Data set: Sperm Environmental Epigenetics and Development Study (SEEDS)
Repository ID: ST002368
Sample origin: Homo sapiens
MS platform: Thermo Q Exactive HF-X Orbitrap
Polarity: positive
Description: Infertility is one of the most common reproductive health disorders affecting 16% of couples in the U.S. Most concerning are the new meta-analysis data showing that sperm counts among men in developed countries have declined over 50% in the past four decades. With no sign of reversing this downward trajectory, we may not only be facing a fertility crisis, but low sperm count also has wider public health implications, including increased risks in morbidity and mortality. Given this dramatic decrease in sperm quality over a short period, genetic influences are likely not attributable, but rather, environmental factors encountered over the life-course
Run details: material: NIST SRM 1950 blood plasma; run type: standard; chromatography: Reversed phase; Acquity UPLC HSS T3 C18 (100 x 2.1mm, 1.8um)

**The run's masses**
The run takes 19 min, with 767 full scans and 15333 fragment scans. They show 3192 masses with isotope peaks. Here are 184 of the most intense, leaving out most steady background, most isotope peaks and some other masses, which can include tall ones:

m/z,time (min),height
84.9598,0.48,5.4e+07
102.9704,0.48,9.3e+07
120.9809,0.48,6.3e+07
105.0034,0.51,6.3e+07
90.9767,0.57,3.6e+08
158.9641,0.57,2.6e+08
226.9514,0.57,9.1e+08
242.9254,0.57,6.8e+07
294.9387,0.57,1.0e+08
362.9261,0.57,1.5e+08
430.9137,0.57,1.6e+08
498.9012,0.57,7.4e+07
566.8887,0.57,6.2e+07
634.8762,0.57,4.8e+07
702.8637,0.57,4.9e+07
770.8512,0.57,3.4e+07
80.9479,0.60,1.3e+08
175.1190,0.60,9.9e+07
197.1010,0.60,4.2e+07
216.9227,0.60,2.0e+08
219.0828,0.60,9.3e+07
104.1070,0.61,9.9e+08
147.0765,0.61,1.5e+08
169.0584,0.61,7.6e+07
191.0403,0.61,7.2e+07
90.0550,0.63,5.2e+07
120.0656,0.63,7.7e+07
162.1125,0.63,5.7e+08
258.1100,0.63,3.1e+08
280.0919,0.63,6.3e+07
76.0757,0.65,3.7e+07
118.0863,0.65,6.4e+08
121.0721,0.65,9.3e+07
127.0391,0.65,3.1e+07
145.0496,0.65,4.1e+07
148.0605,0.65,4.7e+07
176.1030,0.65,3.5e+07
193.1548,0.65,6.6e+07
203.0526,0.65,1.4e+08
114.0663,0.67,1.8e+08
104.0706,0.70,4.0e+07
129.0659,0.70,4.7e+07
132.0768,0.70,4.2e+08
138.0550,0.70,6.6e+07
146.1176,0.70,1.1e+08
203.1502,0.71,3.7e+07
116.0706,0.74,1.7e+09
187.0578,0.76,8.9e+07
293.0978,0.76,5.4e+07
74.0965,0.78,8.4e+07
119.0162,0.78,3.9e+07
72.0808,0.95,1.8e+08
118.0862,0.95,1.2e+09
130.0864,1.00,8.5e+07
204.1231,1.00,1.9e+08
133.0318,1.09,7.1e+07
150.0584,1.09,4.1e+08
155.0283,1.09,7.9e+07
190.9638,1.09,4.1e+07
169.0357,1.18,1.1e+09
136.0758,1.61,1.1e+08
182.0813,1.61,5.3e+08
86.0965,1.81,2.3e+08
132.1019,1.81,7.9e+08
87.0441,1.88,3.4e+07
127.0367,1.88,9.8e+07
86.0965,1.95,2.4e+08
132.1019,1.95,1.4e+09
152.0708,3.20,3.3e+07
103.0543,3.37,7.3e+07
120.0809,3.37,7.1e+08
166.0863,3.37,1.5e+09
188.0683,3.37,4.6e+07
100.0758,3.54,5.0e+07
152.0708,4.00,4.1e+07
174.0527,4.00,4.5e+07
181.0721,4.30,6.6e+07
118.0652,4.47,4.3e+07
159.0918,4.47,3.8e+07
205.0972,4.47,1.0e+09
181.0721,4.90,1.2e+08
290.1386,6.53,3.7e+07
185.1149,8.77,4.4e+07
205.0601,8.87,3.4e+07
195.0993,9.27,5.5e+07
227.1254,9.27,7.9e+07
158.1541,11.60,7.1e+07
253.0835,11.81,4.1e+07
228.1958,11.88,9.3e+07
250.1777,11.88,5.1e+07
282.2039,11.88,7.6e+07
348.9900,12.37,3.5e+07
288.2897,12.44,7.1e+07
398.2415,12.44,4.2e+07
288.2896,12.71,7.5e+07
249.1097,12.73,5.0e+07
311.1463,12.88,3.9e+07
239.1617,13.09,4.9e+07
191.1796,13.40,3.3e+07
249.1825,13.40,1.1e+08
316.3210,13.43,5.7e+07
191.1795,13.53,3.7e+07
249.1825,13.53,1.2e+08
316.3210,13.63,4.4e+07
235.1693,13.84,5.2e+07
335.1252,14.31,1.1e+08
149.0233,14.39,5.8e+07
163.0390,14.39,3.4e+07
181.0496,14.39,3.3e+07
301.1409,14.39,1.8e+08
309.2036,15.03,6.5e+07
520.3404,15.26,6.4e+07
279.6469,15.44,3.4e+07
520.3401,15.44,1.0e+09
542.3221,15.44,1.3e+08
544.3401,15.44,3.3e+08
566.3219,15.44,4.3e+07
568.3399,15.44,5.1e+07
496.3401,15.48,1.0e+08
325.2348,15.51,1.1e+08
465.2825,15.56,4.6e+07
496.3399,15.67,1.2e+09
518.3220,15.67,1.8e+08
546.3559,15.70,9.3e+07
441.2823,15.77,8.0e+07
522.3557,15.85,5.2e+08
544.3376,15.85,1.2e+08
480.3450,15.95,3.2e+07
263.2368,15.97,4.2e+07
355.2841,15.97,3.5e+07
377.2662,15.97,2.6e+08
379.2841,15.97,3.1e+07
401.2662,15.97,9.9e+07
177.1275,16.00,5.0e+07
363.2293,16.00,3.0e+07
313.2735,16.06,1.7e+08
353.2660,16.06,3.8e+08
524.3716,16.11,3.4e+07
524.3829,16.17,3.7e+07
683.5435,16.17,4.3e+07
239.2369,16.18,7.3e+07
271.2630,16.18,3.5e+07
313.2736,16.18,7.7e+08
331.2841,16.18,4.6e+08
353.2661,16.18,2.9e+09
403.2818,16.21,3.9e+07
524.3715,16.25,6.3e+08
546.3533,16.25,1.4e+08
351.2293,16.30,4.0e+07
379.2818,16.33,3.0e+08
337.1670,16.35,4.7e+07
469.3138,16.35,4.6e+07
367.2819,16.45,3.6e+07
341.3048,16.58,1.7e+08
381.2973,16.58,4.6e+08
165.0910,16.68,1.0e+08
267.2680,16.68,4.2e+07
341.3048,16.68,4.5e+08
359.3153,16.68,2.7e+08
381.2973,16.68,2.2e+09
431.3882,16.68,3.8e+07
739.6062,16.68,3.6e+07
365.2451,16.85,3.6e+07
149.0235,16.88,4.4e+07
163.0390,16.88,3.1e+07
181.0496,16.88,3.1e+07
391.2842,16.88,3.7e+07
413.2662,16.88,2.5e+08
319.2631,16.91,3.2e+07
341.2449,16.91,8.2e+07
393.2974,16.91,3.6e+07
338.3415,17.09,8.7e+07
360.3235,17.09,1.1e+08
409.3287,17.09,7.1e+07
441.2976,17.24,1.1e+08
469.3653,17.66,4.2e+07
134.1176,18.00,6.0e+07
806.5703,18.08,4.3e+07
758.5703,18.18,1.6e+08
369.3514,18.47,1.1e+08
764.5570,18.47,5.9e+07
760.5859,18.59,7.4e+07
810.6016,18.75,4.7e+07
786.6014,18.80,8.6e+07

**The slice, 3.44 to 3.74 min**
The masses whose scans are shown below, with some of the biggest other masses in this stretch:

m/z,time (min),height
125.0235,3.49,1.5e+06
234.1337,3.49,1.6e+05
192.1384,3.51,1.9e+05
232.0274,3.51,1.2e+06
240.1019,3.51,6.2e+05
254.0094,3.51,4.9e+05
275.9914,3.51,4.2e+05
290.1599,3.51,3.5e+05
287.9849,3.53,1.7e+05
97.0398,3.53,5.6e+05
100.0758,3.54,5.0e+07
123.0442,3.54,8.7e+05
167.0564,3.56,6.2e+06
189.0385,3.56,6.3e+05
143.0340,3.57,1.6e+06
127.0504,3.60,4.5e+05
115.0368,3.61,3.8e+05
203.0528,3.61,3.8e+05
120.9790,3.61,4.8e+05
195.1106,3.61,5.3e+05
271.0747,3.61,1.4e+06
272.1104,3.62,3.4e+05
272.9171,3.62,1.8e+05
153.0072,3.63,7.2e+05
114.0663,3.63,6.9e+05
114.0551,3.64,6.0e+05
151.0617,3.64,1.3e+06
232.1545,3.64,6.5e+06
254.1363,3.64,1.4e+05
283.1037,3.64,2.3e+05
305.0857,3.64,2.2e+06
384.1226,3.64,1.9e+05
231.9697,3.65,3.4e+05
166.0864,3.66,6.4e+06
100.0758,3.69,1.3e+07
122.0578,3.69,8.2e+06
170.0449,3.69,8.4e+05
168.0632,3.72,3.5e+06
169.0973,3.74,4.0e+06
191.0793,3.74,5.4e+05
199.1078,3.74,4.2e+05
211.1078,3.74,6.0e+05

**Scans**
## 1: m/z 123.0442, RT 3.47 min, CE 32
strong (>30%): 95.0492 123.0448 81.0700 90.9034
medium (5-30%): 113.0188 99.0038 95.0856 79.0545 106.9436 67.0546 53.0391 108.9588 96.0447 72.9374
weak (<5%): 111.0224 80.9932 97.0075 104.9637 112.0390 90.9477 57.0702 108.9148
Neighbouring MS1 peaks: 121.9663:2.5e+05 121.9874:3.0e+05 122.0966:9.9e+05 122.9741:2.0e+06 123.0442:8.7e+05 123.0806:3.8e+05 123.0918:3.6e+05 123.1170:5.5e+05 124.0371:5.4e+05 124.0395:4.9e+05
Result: C7H7O2+; most likely C7H6O2 as [M+H]+. No structure assigned. The spectrum may be mixed.

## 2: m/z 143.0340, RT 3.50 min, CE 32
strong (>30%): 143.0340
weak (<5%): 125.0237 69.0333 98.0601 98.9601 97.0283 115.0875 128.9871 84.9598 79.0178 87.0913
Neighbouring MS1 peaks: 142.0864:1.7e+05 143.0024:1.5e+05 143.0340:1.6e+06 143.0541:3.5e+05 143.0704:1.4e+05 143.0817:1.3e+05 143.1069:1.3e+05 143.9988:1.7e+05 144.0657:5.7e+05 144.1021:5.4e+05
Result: C6H7O4+; most likely C6H6O4 as [M+H]+. No structure assigned.
Peak formulas, by exact mass: 143.0340 precursor; 125.0237 C6H5O3+ (H2O lost); 97.0283 C5H5O2+ (CH2O2 lost); 79.0178 C5H3O+ (CH2O2 + H2O lost); 69.0333 C4H5O+ (C2H2O3 lost)
Candidates for C6H6O4 [M+H]+, with the chance of each: 5-Hydroxymaltol, Cc1occ(O)c(=O)c1O, p=6%; Cc1cc(=O)c(O)c(O)o1 (in silico), p=6%; O=c1cc(O)oc(CO)c1, p=3%; none of these, p=85%

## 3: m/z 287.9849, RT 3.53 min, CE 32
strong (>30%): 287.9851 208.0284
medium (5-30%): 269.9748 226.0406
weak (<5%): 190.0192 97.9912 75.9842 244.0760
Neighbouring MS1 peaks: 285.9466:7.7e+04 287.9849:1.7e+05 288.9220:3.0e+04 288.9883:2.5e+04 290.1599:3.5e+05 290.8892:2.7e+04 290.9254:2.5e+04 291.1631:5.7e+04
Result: Precursor loses H2O to 269.9748, SO3 to 208.0284. No confident formula. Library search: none.

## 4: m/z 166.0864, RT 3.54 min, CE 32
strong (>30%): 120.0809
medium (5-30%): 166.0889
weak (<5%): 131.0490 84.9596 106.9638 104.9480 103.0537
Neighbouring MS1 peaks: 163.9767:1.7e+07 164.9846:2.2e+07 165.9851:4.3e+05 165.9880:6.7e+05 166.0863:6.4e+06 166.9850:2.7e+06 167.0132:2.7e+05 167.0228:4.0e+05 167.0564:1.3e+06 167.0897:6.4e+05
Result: Level 2: Phenylalanine | C9H11NO2 | [M+H]+ | NC(Cc1ccccc1)C(=O)O. Belongs to Organic acids and derivatives > Carboxylic acids and derivatives.
Peak formulas, by exact mass: 131.0490 C9H7O+ (H2O + NH3 lost); 120.0809 C8H10N+ (CH2O2 lost); 103.0537 C8H7+ (CH5NO2 lost)

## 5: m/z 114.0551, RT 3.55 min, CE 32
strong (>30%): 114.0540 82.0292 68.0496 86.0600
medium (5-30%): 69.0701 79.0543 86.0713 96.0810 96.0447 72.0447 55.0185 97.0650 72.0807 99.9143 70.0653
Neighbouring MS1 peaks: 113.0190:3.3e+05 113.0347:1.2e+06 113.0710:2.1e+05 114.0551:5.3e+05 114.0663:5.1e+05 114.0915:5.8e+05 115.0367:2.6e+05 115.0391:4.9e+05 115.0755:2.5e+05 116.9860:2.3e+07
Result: C5H8NO2+; most likely C5H7NO2 as [M+H]+. No structure assigned.
Peak formulas, by exact mass: 114.0540 precursor; 96.0447 C5H6NO+ (H2O lost); 86.0600 C4H8NO+ (CO lost); 82.0292 C4H4NO+ (CH4O lost); 72.0447 C3H6NO+ (C2H2O lost); 70.0653 C4H8N+ (CO2 lost); 68.0496 C4H6N+ (CH2O2 lost); 55.0185 C3H3O+ (C2H5NO lost)
Candidates for C5H7NO2 [M+H]+, with the chance of each: N-Methylsuccinimide, CN1C(=O)CCC1=O, p=12%; none of these, p=88%

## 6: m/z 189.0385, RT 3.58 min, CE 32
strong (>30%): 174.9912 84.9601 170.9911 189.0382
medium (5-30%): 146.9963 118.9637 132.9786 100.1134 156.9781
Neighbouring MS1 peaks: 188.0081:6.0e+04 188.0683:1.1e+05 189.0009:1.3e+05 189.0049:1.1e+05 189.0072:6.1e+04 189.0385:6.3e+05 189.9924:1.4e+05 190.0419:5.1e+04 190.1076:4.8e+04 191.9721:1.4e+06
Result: Tentative composition C6H6N4NaO2+. This ion alone may not settle the call.

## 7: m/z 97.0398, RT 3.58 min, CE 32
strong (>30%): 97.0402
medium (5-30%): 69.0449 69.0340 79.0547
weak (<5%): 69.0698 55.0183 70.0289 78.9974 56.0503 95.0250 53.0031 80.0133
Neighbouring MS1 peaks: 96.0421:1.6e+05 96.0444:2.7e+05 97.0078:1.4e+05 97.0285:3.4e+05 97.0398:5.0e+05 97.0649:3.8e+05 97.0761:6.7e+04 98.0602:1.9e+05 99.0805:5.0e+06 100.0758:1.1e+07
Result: C4H5N2O+; most likely C4H4N2O as [M+H]+. No structure assigned.
Peak formulas, by exact mass: 97.0402 precursor; 80.0133 C4H2NO+ (NH3 lost); 70.0289 C3H4NO+ (HCN lost); 69.0449 C3H5N2+ (CO lost); 55.0183 C3H3O+ (CH2N2 lost); 53.0031 C3HO+ (CH4N2 lost)
Candidates for C4H4N2O [M+H]+, with the chance of each: 1H-imidazole-5-carbaldehyde, O=Cc1cnc[nH]1, p=46%; none of these, p=54%

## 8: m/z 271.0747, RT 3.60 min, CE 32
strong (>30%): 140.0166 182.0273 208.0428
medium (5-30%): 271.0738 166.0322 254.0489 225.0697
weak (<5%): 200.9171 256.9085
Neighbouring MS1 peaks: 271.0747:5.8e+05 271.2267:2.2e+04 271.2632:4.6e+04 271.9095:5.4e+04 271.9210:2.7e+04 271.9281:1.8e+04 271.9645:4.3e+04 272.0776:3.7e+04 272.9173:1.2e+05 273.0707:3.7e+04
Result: [M+H]+ of C11H14N2O4S, probably 3-(Cystein-S-yl)paracetamol, CC(=O)Nc1ccc(O)c(SCC(N)C(=O)O)c1. Likely class: Carboxylic acids and derivatives.
Peak formulas, by exact mass: 271.0738 precursor; 254.0489 C11H12NO4S+ (NH3 lost); 225.0697 C10H13N2O2S+ (CH2O2 lost); 208.0428 C10H10NO2S+ (CH5NO2 lost); 182.0273 C8H8NO2S+ (C3H7NO2 lost); 166.0322 C8H8NOS+; 140.0166 C6H6NOS+
Candidates for C11H14N2O4S [M+H]+, with the chance of each: 3-(Cystein-S-yl)paracetamol, CC(=O)Nc1ccc(O)c(SCC(N)C(=O)O)c1, p=76%; none of these, p=24%

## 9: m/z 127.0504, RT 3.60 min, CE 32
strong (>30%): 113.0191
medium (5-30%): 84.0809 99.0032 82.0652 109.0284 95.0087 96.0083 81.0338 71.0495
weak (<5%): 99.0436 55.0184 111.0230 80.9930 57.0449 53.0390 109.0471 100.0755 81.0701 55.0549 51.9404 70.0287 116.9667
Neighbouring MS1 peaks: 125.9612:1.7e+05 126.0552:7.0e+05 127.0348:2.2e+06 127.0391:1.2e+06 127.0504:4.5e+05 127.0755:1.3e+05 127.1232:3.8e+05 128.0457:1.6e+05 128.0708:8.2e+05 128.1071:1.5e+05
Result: Tentative composition C5H7N2O2+. The call may need more than this one scan. Some main peaks are unassigned, so the spectrum may be mixed. The spectrum may be mixed.

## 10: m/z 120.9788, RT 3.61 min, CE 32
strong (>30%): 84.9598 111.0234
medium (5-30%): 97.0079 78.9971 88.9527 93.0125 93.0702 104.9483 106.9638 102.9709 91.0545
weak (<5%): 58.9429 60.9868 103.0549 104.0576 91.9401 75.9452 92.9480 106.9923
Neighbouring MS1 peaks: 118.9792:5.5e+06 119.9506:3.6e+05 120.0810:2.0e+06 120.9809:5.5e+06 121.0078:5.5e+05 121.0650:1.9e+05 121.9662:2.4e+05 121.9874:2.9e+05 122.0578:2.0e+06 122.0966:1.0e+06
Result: Precursor loses CH4O to 88.9527. No confident formula. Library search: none.

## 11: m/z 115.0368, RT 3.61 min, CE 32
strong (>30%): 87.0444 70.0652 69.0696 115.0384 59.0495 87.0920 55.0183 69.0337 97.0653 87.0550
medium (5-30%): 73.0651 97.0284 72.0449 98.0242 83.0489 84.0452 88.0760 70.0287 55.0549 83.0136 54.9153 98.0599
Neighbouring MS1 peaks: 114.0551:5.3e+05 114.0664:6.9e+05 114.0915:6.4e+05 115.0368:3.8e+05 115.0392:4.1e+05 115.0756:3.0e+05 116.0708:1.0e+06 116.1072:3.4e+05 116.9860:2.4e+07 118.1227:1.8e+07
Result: Fragments with one fitting formula: 83.0489 C5H7O+, 70.0287 C3H4NO+, 59.0495 C3H7O+. No confident formula. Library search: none. The spectrum may be mixed.

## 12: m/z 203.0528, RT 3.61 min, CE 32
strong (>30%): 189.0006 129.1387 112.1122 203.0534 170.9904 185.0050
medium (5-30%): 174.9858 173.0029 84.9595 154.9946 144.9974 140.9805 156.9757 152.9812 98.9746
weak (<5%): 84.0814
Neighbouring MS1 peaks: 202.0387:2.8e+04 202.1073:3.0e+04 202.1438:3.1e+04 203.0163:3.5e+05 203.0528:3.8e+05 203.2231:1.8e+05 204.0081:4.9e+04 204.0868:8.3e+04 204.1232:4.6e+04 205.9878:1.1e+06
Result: No confident formula. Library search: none. The spectrum may be mixed.

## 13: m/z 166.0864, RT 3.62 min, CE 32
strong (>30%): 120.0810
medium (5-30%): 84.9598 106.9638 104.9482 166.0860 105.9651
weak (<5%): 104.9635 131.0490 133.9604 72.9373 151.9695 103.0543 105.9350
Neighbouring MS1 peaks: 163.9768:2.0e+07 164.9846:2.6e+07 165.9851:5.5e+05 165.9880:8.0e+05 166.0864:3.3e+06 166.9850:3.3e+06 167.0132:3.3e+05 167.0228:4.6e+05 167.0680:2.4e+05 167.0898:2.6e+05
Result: C9H12NO2+; most likely C9H11NO2 as [M+H]+. No structure assigned.
Peak formulas, by exact mass: 166.0860 precursor; 120.0810 C8H10N+ (CH2O2 lost)

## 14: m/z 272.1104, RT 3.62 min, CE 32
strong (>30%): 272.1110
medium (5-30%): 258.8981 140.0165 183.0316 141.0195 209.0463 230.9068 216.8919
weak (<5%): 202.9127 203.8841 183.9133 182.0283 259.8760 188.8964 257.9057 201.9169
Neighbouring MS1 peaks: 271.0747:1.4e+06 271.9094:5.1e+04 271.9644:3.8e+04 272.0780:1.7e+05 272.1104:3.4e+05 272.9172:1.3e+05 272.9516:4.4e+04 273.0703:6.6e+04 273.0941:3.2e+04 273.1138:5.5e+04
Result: The ion is C10H19NNaO6+. This ion alone may not settle the call.

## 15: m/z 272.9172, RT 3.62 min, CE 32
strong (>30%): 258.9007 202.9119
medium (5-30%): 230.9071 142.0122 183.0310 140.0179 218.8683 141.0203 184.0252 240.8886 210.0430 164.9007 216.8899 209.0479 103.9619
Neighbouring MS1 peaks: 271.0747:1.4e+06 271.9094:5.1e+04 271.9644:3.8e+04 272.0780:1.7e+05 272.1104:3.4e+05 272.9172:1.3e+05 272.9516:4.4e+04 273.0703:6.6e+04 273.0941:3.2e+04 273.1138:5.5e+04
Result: Reads as inorganic or metal-containing ion. The spectrum may be mixed.

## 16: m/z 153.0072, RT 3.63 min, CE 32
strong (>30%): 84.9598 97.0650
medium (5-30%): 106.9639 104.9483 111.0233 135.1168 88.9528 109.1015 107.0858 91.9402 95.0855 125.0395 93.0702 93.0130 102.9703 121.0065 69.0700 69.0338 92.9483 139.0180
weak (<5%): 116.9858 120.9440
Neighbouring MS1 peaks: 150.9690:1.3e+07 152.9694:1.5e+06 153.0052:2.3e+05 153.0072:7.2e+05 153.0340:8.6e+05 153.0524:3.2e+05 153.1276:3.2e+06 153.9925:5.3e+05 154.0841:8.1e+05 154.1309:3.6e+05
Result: No confident formula. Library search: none. The spectrum may be mixed.

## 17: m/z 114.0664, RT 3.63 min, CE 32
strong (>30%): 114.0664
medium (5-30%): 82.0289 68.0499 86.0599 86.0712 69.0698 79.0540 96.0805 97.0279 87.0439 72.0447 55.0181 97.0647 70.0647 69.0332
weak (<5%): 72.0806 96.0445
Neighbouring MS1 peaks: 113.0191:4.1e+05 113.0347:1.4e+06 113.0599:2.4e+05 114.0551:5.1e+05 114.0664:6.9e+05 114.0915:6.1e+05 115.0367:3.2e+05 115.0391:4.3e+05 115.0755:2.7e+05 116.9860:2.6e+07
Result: The ion is C4H8N3O+. The spectrum may be mixed.

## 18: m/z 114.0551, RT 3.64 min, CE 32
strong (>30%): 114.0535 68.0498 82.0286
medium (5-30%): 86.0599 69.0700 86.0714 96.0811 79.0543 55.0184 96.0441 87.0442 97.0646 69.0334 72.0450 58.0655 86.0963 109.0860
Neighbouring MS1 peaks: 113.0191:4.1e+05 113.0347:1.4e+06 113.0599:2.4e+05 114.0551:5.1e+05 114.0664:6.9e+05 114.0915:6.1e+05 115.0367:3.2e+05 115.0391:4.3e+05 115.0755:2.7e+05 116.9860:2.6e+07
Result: C5H8NO2+; most likely C5H7NO2 as [M+H]+. No structure assigned.
Peak formulas, by exact mass: 96.0441 C5H6NO+ (H2O lost); 87.0442 C4H7O2+ (HCN lost); 86.0599 C4H8NO+ (CO lost); 82.0286 C4H4NO+ (CH4O lost); 72.0450 C3H6NO+ (C2H2O lost); 69.0334 C4H5O+ (CH3NO lost); 68.0498 C4H6N+ (CH2O2 lost); 58.0655 C3H8N+ (C2O2 lost); 55.0184 C3H3O+ (C2H5NO lost)
Candidates for C5H7NO2 [M+H]+, with the chance of each: N-Methylsuccinimide, CN1C(=O)CCC1=O, p=12%; none of these, p=88%

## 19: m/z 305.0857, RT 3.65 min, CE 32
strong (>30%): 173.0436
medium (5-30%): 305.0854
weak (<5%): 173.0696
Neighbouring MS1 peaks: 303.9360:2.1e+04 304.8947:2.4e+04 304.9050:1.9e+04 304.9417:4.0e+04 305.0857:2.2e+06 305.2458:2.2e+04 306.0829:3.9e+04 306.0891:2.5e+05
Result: C11H14N4NaO5+; most likely C11H14N4O5 as [M+Na]+. No structure assigned. A better scan would help confirm this.
Peak formulas, by exact mass: 305.0854 precursor; 173.0436 C6H6N4NaO+

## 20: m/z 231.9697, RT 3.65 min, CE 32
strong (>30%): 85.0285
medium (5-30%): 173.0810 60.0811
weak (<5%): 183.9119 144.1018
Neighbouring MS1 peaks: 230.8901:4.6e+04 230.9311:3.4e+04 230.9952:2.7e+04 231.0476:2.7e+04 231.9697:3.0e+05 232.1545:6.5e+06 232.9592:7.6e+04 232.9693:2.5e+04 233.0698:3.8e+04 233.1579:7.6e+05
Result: Reads as inorganic or metal-containing ion. A better scan would help confirm this. The spectrum may be mixed.

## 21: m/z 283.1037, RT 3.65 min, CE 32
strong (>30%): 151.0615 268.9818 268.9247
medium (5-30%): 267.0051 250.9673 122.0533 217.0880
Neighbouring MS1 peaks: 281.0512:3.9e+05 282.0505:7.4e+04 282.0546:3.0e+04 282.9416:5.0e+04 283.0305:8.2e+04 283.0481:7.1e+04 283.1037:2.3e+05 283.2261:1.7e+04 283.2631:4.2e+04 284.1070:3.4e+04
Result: Appears at about the same time as scan 19, and together they fit one molecule, C11H14N4O5, as [M+Na]+ there and [M+H]+ here. The ion is then C11H15N4O5+.

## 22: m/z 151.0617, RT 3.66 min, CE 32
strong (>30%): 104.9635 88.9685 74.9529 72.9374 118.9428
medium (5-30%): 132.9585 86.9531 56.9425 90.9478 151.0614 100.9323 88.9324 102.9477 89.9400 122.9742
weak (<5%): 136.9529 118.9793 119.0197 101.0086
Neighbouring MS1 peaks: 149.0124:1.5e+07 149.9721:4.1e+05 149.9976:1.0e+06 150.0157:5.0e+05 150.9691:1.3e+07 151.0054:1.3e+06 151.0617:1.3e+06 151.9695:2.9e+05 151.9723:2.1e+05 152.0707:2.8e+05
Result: Reads as inorganic or metal-containing ion. The spectrum may be mixed.

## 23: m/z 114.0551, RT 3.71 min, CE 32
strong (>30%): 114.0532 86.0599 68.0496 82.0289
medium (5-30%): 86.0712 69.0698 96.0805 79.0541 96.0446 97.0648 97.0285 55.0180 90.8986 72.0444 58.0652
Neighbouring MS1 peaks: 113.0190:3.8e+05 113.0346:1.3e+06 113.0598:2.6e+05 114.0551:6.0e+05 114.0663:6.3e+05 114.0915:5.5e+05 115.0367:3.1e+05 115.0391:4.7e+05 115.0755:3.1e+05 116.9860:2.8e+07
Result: The ion is C5H8NO2+. Possibly formed in the source.
Peak formulas, by exact mass: 97.0285 C5H5O2+ (NH3 lost); 96.0446 C5H6NO+ (H2O lost); 86.0599 C4H8NO+ (CO lost); 82.0289 C4H4NO+ (CH4O lost); 72.0444 C3H6NO+ (C2H2O lost); 68.0496 C4H6N+ (CH2O2 lost); 58.0652 C3H8N+ (C2O2 lost); 55.0180 C3H3O+ (C2H5NO lost)

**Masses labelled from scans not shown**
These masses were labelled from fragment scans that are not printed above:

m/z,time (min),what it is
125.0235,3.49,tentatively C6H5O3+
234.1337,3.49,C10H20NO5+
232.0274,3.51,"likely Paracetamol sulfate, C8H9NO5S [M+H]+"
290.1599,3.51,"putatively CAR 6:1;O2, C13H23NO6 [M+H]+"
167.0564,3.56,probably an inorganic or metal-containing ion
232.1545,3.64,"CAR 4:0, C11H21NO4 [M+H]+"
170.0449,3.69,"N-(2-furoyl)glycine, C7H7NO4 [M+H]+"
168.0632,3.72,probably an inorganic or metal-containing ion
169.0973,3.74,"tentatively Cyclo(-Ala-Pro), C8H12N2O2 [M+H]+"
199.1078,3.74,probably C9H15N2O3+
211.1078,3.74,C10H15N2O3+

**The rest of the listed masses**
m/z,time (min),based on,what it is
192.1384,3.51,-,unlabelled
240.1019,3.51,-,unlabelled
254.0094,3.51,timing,probably [M+Na]+ of the molecule that gives 232.0274 (likely Paracetamol sulfate)
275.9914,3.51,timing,probably [M+2Na-H]+ of the molecule that gives 232.0274 (likely Paracetamol sulfate)
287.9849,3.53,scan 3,unlabelled
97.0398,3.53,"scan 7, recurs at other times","probably C4H4N2O [M+H]+ (perhaps background, or a peak's tail)"
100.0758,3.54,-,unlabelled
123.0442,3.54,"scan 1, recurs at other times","probably C7H6O2 [M+H]+ (the spectrum may be mixed) (perhaps background, or a peak's tail)"
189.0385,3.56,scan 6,tentatively C6H6N4NaO2+
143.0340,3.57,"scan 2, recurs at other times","probably C6H6O4 [M+H]+ (perhaps background, or a peak's tail)"
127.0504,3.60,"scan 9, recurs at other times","tentatively C5H7N2O2+ (the spectrum may be mixed) (perhaps background, or a peak's tail)"
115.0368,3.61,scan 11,unlabelled
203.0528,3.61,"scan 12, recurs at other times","unlabelled (perhaps background, or a peak's tail)"
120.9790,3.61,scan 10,unlabelled
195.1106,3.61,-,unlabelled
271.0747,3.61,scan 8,"likely 3-(Cystein-S-yl)paracetamol, C11H14N2O4S [M+H]+"
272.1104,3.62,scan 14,probably C10H19NNaO6+
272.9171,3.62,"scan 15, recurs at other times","probably an inorganic or metal-containing ion (perhaps background, or a peak's tail)"
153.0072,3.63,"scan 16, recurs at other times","unlabelled (perhaps background, or a peak's tail)"
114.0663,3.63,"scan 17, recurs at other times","probably C4H8N3O+ (the spectrum may be mixed) (perhaps background, or a peak's tail)"
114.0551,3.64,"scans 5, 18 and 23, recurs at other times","probably C5H7NO2 [M+H]+ (perhaps background, or a peak's tail)"
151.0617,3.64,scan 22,probably an inorganic or metal-containing ion
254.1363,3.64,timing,probably [M+Na]+ of the molecule that gives 232.1545 (CAR 4:0)
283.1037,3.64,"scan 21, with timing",probably [M+H]+ of the molecule that gives 305.0857 (C11H14N4O5)
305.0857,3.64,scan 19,probably C11H14N4O5 [M+Na]+
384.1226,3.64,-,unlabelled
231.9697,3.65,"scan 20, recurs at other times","probably an inorganic or metal-containing ion (perhaps background, or a peak's tail)"
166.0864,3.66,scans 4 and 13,"putatively Phenylalanine, C9H11NO2 [M+H]+"
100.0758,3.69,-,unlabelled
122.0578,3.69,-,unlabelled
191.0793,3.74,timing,probably [M+Na]+ of the molecule that gives 169.0973 (tentatively Cyclo(-Ala-Pro))

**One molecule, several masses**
- At 3.51 min, 3 masses probably come from one molecule, likely Paracetamol sulfate (C8H9NO5S): 232.0274 [M+H]+, 254.0094 [M+Na]+ and 275.9914 [M+2Na-H]+.
- At 3.64 min, 2 masses probably come from one molecule, CAR 4:0 (C11H21NO4): 232.1545 [M+H]+ and 254.1363 [M+Na]+.
- At 3.64 min, 2 masses probably come from one molecule, C11H14N4O5: 305.0857 [M+Na]+ and 283.1037 [M+H]+.
- At 3.74 min, 2 masses probably come from one molecule, tentatively Cyclo(-Ala-Pro) (C8H12N2O2): 169.0973 [M+H]+ and 191.0793 [M+Na]+.